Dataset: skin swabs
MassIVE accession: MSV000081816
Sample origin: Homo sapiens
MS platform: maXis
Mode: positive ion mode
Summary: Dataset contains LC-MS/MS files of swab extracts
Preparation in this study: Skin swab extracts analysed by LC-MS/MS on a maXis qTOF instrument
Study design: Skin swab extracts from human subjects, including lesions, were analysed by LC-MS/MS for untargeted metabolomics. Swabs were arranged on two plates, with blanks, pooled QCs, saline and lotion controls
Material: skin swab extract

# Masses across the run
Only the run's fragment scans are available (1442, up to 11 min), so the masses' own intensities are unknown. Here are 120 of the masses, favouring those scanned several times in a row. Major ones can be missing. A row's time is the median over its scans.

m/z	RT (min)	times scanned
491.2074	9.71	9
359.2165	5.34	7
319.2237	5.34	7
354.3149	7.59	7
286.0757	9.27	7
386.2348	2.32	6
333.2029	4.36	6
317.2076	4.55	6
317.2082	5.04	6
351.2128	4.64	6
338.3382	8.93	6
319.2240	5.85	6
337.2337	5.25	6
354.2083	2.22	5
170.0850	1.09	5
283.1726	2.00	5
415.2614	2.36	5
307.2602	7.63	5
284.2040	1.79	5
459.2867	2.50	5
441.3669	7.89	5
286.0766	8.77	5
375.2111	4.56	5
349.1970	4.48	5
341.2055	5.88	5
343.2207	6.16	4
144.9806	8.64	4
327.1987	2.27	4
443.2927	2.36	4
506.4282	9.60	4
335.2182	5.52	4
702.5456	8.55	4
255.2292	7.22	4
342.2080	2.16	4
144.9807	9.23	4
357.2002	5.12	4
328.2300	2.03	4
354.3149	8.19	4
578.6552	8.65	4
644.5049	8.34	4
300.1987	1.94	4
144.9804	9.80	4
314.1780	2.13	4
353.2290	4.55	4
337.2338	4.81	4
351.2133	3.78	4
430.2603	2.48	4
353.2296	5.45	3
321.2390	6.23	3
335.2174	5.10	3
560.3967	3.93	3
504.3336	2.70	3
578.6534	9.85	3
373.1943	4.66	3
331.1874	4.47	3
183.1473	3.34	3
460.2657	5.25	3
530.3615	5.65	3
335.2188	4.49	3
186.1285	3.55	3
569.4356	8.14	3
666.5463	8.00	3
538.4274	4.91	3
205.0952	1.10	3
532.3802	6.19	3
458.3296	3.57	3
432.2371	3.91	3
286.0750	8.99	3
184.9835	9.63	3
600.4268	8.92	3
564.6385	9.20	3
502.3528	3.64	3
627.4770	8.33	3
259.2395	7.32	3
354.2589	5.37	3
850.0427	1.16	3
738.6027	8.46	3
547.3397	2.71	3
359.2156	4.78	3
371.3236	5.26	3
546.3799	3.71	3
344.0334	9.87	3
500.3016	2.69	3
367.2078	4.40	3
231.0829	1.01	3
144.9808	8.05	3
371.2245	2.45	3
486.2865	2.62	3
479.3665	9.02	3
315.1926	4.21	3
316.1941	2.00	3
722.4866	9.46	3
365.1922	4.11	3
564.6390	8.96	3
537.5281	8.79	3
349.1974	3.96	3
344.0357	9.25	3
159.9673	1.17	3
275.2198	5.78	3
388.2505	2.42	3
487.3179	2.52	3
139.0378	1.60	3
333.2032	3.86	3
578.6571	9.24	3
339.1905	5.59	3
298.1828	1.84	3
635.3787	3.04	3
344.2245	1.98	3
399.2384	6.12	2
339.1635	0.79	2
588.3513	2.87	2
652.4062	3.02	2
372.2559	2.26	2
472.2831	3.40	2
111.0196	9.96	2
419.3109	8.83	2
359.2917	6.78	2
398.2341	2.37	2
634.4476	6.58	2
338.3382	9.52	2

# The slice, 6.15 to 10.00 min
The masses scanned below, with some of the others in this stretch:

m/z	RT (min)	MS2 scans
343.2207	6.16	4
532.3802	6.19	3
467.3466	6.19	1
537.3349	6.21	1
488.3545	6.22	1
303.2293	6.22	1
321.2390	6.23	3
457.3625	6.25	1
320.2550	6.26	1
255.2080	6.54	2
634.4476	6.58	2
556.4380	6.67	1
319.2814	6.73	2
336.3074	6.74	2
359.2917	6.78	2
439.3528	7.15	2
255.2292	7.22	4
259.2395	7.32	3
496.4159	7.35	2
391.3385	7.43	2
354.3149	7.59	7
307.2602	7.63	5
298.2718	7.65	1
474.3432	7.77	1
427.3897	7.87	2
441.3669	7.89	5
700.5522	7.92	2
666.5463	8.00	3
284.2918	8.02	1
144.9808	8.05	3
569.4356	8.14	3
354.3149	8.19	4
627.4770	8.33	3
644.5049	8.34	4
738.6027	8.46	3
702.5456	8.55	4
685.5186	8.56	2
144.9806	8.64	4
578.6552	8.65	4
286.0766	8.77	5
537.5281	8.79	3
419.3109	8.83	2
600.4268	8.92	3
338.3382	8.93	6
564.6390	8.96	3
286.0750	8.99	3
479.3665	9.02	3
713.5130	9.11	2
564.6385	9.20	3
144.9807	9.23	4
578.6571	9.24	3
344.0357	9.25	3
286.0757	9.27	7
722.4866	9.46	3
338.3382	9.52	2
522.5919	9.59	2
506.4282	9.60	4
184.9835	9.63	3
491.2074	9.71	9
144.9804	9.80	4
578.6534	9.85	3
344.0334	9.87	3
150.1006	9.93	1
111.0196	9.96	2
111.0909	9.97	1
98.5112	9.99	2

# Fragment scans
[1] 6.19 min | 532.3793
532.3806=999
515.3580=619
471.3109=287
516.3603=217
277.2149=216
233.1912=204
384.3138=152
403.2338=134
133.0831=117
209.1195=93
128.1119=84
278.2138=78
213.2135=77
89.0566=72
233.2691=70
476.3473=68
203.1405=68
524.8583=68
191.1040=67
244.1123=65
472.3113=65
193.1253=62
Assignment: Tentative composition C28H54NO8+. The call may need more than this one scan. Confidence 0.66.
Annotated peaks: 203.1405 C14H19O+; 233.1912 C16H25O+; 277.2149 C18H29O2+; 278.2138 C17H28NO2+; 384.3138 C22H42NO4+; 403.2338 C20H35O8+; 515.3580 C28H51O8+ (loss of NH3); 532.3806 C28H54NO8+ (precursor)

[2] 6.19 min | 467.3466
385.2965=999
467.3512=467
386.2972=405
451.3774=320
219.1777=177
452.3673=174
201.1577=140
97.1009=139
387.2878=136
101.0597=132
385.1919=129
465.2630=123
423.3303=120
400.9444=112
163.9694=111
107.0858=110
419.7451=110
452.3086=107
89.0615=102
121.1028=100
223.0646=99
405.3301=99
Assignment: Tentative composition C31H47O3+. This scan alone may not settle the call. Much of the strong signal is not assigned to this ion.

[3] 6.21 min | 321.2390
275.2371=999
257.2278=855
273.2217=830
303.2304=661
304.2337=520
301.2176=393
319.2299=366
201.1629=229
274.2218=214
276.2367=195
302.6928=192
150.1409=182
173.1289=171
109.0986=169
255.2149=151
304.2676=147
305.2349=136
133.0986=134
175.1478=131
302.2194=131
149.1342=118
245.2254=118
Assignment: Tentative composition C20H33O3+. Confidence 0.69.
Annotated peaks: 149.1342 C11H17+; 175.1478 C13H19+; 201.1629 C15H21+; 245.2254 C18H29+ (loss of C2H4O3); 257.2278 C19H29+ (loss of CH2O2 + H2O); 273.2217 C19H29O+ (loss of CH4O2); 275.2371 C19H31O+ (loss of CH2O2); 303.2304 C20H31O2+ (loss of H2O)

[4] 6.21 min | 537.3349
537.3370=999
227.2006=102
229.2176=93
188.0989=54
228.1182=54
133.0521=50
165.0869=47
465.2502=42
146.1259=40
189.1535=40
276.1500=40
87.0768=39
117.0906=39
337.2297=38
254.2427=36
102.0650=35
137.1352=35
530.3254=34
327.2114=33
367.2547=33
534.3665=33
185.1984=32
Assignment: No confident match or formula.

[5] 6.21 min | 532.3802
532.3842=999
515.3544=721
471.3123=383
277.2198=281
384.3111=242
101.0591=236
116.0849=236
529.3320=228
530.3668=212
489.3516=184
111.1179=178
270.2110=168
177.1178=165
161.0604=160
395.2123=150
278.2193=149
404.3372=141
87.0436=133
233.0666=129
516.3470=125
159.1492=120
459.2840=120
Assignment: Neutral losses: NH3 to 515.3544. Fragments with one fitting formula: 111.1179 C8H15+, 87.0436 C4H7O2+.

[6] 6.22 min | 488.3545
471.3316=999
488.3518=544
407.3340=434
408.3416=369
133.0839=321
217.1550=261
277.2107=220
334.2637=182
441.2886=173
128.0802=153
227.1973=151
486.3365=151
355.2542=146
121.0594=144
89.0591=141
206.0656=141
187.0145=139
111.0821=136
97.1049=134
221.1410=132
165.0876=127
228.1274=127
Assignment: Neutral losses: NH3 to 471.3316. Fragments with one fitting formula: 111.0821 C7H11O+, 89.0591 C4H9O2+.

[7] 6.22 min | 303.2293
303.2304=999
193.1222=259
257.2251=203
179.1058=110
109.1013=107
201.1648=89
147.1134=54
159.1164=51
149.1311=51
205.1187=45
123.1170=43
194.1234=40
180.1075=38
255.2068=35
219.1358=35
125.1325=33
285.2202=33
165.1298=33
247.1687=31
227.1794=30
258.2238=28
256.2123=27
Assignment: Tentative composition C20H31O2+. Confidence 0.80.
Annotated peaks: 109.1013 C8H13+; 123.1170 C9H15+; 125.1325 C9H17+; 149.1311 C11H17+; 159.1164 C12H15+; 179.1058 C11H15O2+; 193.1222 C12H17O2+; 201.1648 C15H21+; 219.1358 C14H19O2+ (loss of C6H12); 227.1794 C17H23+ (loss of C3H8O2); 247.1687 C16H23O2+ (loss of C4H8); 257.2251 C19H29+ (loss of CH2O2); 285.2202 C20H29O+ (loss of H2O); 303.2304 C20H31O2+ (precursor)

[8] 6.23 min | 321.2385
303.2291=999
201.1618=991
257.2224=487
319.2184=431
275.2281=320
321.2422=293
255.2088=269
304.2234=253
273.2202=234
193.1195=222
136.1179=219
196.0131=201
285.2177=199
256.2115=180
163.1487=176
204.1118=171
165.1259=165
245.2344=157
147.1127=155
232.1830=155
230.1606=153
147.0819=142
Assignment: The ion is C20H33O3+. This scan alone may not settle the call.

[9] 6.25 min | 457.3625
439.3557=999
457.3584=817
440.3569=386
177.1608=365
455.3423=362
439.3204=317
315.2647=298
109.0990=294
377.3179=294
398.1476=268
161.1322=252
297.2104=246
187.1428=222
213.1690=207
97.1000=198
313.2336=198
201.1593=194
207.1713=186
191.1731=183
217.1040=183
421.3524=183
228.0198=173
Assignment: Candidate ion formulas, none certain: C25H49N2O5+ 0.72. Top candidate: [M+H]+ of C25H48N2O5. If C25H49N2O5+: peaks explained: 439.3557 C25H47N2O4+, 377.3179 C23H41N2O2+, 313.2336 C18H33O4+, 207.1713 C9H23N2O3+, 201.1593 C10H21N2O2+, 191.1731 C9H23N2O2+, 187.1428 C9H19N2O2+, 177.1608 C8H21N2O2+, 161.1322 C12H17+, 97.1000 C7H13+.

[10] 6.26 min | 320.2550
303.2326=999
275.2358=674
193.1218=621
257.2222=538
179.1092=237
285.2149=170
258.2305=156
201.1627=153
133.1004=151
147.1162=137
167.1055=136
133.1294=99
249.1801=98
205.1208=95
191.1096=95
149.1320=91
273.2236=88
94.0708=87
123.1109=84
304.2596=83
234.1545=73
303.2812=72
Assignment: The ion is C20H34NO2+. Confidence 0.92.
Annotated peaks: 133.1004 C10H13+; 147.1162 C11H15+; 149.1320 C11H17+; 167.1055 C10H15O2+; 193.1218 C12H17O2+; 201.1627 C15H21+; 205.1208 C13H17O2+; 273.2236 C19H29O+ (loss of CH5NO); 275.2358 C19H31O+ (loss of CH3NO); 303.2326 C20H31O2+ (loss of NH3)
Possible structures for C20H30O2 [M+NH4]+ (probability): (5xi,9xi,13alpha)-Pimara-7,15-dien-18-oic acid, C=CC1(C)CCC2C(=CCC3C(C)(C(=O)O)CCCC23C)C1 (0.10); none of these (0.90)

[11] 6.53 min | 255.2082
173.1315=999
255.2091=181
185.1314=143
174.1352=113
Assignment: The ion is C19H27+. Confidence 1.00.
Annotated peaks: 173.1315 C13H17+ (loss of C6H10); 185.1314 C14H17+ (loss of C5H10); 255.2091 C19H27+ (precursor)

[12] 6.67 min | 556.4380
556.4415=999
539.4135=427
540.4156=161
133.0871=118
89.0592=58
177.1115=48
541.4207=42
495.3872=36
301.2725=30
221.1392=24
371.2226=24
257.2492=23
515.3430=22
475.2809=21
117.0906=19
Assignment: The ion is C28H62NO9+. Confidence 0.98. Likely class: Organooxygen compounds.
Annotated peaks: 89.0592 C4H9O2+; 117.0906 C6H13O2+; 133.0871 C6H13O3+; 177.1115 C8H17O4+; 221.1392 C10H21O5+; 257.2492 C16H33O2+; 301.2725 C18H37O3+; 371.2226 C16H35O9+; 495.3872 C26H55O8+ (loss of C2H7NO); 539.4135 C28H59O9+ (loss of NH3); 556.4415 C28H62NO9+ (precursor)

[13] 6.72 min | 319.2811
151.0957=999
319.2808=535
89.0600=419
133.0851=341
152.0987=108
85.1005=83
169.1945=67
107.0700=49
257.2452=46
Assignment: C18H38O4, seen as [M+H]+. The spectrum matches Triethylene Glycol Monododecyl Ether, CCCCCCCCCCCCOCCOCCOCCO (MSI level 2). Chain isomers are possible.
Annotated peaks: 85.1005 C6H13+; 107.0700 C4H11O3+; 151.0957 C6H15O4+; 319.2808 C18H39O4+ (precursor)

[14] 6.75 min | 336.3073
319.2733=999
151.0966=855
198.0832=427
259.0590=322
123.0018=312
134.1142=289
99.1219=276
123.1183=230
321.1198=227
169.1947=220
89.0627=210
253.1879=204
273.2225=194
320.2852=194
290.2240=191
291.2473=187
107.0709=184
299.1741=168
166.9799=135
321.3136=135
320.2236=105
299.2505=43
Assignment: Comes out with scan 13, and the two masses fit one molecule, C18H38O4, as [M+H]+ there and [M+NH4]+ here. That would make the ion C18H42NO4+.

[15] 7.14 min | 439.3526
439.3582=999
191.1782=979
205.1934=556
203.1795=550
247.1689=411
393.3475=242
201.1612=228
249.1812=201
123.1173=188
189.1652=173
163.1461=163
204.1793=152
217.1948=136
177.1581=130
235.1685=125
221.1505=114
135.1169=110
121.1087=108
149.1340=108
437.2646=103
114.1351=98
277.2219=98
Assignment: The ion is C30H47O2+. Confidence 1.00. Likely class: Prenol lipids.
Annotated peaks: 123.1173 C9H15+; 135.1169 C10H15+; 149.1340 C11H17+; 163.1461 C12H19+; 189.1652 C14H21+; 191.1782 C14H23+; 201.1612 C15H21+; 203.1795 C15H23+; 205.1934 C15H25+; 217.1948 C16H25+; 235.1685 C15H23O2+; 247.1689 C16H23O2+; 393.3475 C29H45+ (loss of CH2O2); 439.3582 C30H47O2+ (precursor)

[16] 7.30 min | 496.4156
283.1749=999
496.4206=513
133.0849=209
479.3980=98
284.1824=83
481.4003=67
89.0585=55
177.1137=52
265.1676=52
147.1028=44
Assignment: Ion C26H58NO7+, likely [M+NH4]+ of C26H54O7; structure open. Confidence 0.92.
Annotated peaks: 147.1028 C7H15O3+; 283.1749 C12H27O7+; 479.3980 C26H55O7+ (loss of NH3); 496.4206 C26H58NO7+ (precursor)
Possible structures for C26H54O7 [M+NH4]+ (probability): 3,6,9,12,15,18-Hexaoxadotriacontan-1-ol, CCCCCCCCCCCCCCOCCOCCOCCOCCOCCOCCO (0.28); CCCCCCCCCCCCC(C)OCCOCCOCCOCCOCCOCCO (in silico) (0.05); none of these (0.67)

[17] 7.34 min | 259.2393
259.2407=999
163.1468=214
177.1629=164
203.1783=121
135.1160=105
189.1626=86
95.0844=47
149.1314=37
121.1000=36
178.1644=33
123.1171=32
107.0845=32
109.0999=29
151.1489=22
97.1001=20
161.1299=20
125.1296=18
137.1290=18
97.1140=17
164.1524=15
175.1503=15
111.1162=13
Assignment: The ion is C19H31+. Confidence 0.99.
Annotated peaks: 95.0844 C7H11+; 97.1001 C7H13+; 107.0845 C8H11+; 109.0999 C8H13+; 111.1162 C8H15+; 121.1000 C9H13+; 123.1171 C9H15+; 135.1160 C10H15+; 149.1314 C11H17+; 151.1489 C11H19+; 163.1468 C12H19+ (loss of C7H12); 177.1629 C13H21+ (loss of C6H10); 189.1626 C14H21+ (loss of C5H10); 203.1783 C15H23+ (loss of C4H8); 259.2407 C19H31+ (precursor)

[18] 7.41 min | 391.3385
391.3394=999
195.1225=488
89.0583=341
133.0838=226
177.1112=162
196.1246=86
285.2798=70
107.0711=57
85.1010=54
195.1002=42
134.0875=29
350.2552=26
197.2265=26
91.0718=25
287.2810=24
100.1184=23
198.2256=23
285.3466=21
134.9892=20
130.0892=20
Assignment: Ion C22H47O5+, likely [M+H]+ of C22H46O5; structure open. Confidence 0.97. Likely class: Organooxygen compounds.
Annotated peaks: 85.1010 C6H13+; 107.0711 C4H11O3+; 195.1225 C8H19O5+; 197.2265 C14H29+; 285.2798 C18H37O2+; 391.3394 C22H47O5+ (precursor)
Possible structures for C22H46O5 [M+H]+ (probability): 2-[2-[2-(2-tetradecoxyethoxy)ethoxy]ethoxy]ethanol, CCCCCCCCCCCCCCOCCOCCOCCOCCO (0.48); none of these (0.52)

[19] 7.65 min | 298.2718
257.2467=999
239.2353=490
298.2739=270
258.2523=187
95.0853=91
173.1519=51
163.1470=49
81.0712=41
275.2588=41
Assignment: The ion is C18H36NO2+. Confidence 0.95.
Annotated peaks: 81.0712 C6H9+; 95.0853 C7H11+; 163.1470 C12H19+; 173.1519 C10H21O2+; 239.2353 C16H31O+ (loss of C2H5NO); 257.2467 C16H33O2+ (loss of C2H3N); 298.2739 C18H36NO2+ (precursor)

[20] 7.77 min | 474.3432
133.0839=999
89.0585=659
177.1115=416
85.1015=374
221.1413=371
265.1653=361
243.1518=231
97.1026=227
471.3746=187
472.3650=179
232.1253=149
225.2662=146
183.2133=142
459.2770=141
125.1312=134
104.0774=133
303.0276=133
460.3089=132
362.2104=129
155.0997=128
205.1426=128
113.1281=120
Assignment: Fragments with one fitting formula: 125.1312 C9H17+, 97.1026 C7H13+, 89.0585 C4H9O2+, 85.1015 C6H13+. Candidate ion formulas, none certain: C25H48NO7+ 0.21.

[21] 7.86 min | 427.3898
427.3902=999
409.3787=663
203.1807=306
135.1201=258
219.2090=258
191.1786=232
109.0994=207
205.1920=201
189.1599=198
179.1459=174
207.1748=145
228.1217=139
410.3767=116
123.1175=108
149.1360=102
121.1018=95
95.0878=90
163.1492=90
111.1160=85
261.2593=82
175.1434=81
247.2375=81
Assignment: The ion is C30H51O+. Confidence 0.95.
Annotated peaks: 109.0994 C8H13+; 111.1160 C8H15+; 121.1018 C9H13+; 123.1175 C9H15+; 163.1492 C12H19+; 191.1786 C14H23+; 203.1807 C15H23+; 207.1748 C14H23O+; 219.2090 C16H27+; 261.2593 C19H33+; 409.3787 C30H49+ (loss of H2O); 427.3902 C30H51O+ (precursor)

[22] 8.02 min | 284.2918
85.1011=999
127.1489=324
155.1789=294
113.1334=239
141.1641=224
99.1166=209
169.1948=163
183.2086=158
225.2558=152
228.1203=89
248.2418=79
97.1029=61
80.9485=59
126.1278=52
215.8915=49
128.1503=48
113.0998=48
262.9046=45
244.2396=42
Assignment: The ion is C18H38NO+. Confidence 0.99.
Annotated peaks: 85.1011 C6H13+; 97.1029 C7H13+; 99.1166 C7H15+; 113.1334 C8H17+; 126.1278 C8H16N+; 127.1489 C9H19+; 141.1641 C10H21+; 155.1789 C11H23+; 169.1948 C12H25+; 183.2086 C13H27+; 225.2558 C16H33+ (loss of C2H5NO)

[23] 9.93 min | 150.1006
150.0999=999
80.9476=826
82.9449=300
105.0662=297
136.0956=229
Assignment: Tentative composition C8H12N3+. This scan alone may not settle the call.

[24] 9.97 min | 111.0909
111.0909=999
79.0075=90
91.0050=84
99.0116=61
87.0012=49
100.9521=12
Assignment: Tentative composition C6H11N2+.

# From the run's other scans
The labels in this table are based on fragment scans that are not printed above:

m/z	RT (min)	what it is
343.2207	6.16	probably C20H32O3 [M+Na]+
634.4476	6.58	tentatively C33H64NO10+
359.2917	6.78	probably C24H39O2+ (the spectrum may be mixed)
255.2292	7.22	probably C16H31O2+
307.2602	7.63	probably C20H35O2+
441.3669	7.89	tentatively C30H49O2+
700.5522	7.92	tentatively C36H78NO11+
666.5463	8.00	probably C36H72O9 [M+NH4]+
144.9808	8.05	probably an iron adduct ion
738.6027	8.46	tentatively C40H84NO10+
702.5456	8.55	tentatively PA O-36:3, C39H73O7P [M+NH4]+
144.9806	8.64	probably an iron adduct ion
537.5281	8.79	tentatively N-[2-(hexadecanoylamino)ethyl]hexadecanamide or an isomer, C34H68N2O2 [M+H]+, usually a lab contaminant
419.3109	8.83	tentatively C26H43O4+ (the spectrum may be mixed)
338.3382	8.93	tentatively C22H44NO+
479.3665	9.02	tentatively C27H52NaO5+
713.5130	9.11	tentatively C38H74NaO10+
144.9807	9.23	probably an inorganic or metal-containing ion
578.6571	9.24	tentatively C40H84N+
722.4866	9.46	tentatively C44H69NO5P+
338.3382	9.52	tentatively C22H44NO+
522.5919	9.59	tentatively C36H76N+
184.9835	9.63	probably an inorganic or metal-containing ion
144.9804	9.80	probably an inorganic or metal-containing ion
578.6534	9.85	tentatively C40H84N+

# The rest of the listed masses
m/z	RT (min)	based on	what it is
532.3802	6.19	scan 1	tentatively C28H54NO8+
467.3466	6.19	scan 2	tentatively C31H47O3+ (the spectrum may be mixed)
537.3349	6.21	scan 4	unlabelled
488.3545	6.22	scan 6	unlabelled
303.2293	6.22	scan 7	tentatively C20H31O2+
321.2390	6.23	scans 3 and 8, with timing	probably [M+H]+ of the molecule that gives 343.2207 (C20H32O3)
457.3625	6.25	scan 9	unlabelled
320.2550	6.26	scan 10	C20H34NO2+
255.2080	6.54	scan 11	C19H27+
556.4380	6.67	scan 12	C28H62NO9+
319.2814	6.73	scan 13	putatively Triethylene Glycol Monododecyl Ether or an isomer, C18H38O4 [M+H]+, usually a lab contaminant
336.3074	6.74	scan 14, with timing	probably [M+NH4]+ of the molecule that gives 319.2814 (putatively Triethylene Glycol Monododecyl Ether or an isomer), usually a lab contaminant
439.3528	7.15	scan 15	C30H47O2+
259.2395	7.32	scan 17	C19H31+
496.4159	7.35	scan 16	probably C26H54O7 [M+NH4]+
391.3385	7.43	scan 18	probably C22H46O5 [M+H]+, in a PEG-type series, so probably a contaminant
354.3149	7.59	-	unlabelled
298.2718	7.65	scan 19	C18H36NO2+
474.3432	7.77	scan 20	unlabelled
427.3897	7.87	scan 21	C30H51O+
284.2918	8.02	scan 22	C18H38NO+
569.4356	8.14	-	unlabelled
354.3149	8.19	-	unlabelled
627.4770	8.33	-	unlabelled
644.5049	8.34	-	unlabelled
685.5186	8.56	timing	probably [M+H]+ of the molecule that gives 702.5456 (tentatively PA O-36:3)
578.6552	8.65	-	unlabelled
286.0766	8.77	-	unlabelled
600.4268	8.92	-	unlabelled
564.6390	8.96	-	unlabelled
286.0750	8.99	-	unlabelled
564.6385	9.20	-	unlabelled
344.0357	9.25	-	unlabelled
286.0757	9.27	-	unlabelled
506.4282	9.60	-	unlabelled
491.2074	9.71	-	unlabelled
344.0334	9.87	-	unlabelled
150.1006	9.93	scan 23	tentatively C8H12N3+
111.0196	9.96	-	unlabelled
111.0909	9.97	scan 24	tentatively C6H11N2+
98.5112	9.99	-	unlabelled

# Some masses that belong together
- At 6.16 min, 2 masses probably come from one molecule, C20H32O3: 343.2207 [M+Na]+ and 321.2390 [M+H]+.
- At 6.73 min, 2 masses probably come from one molecule, putatively Triethylene Glycol Monododecyl Ether or an isomer (C18H38O4), usually a lab contaminant: 319.2814 [M+H]+ and 336.3074 [M+NH4]+.
- At 8.55 min, 2 masses probably come from one molecule, tentatively PA O-36:3 (C39H73O7P): 702.5456 [M+NH4]+ and 685.5186 [M+H]+.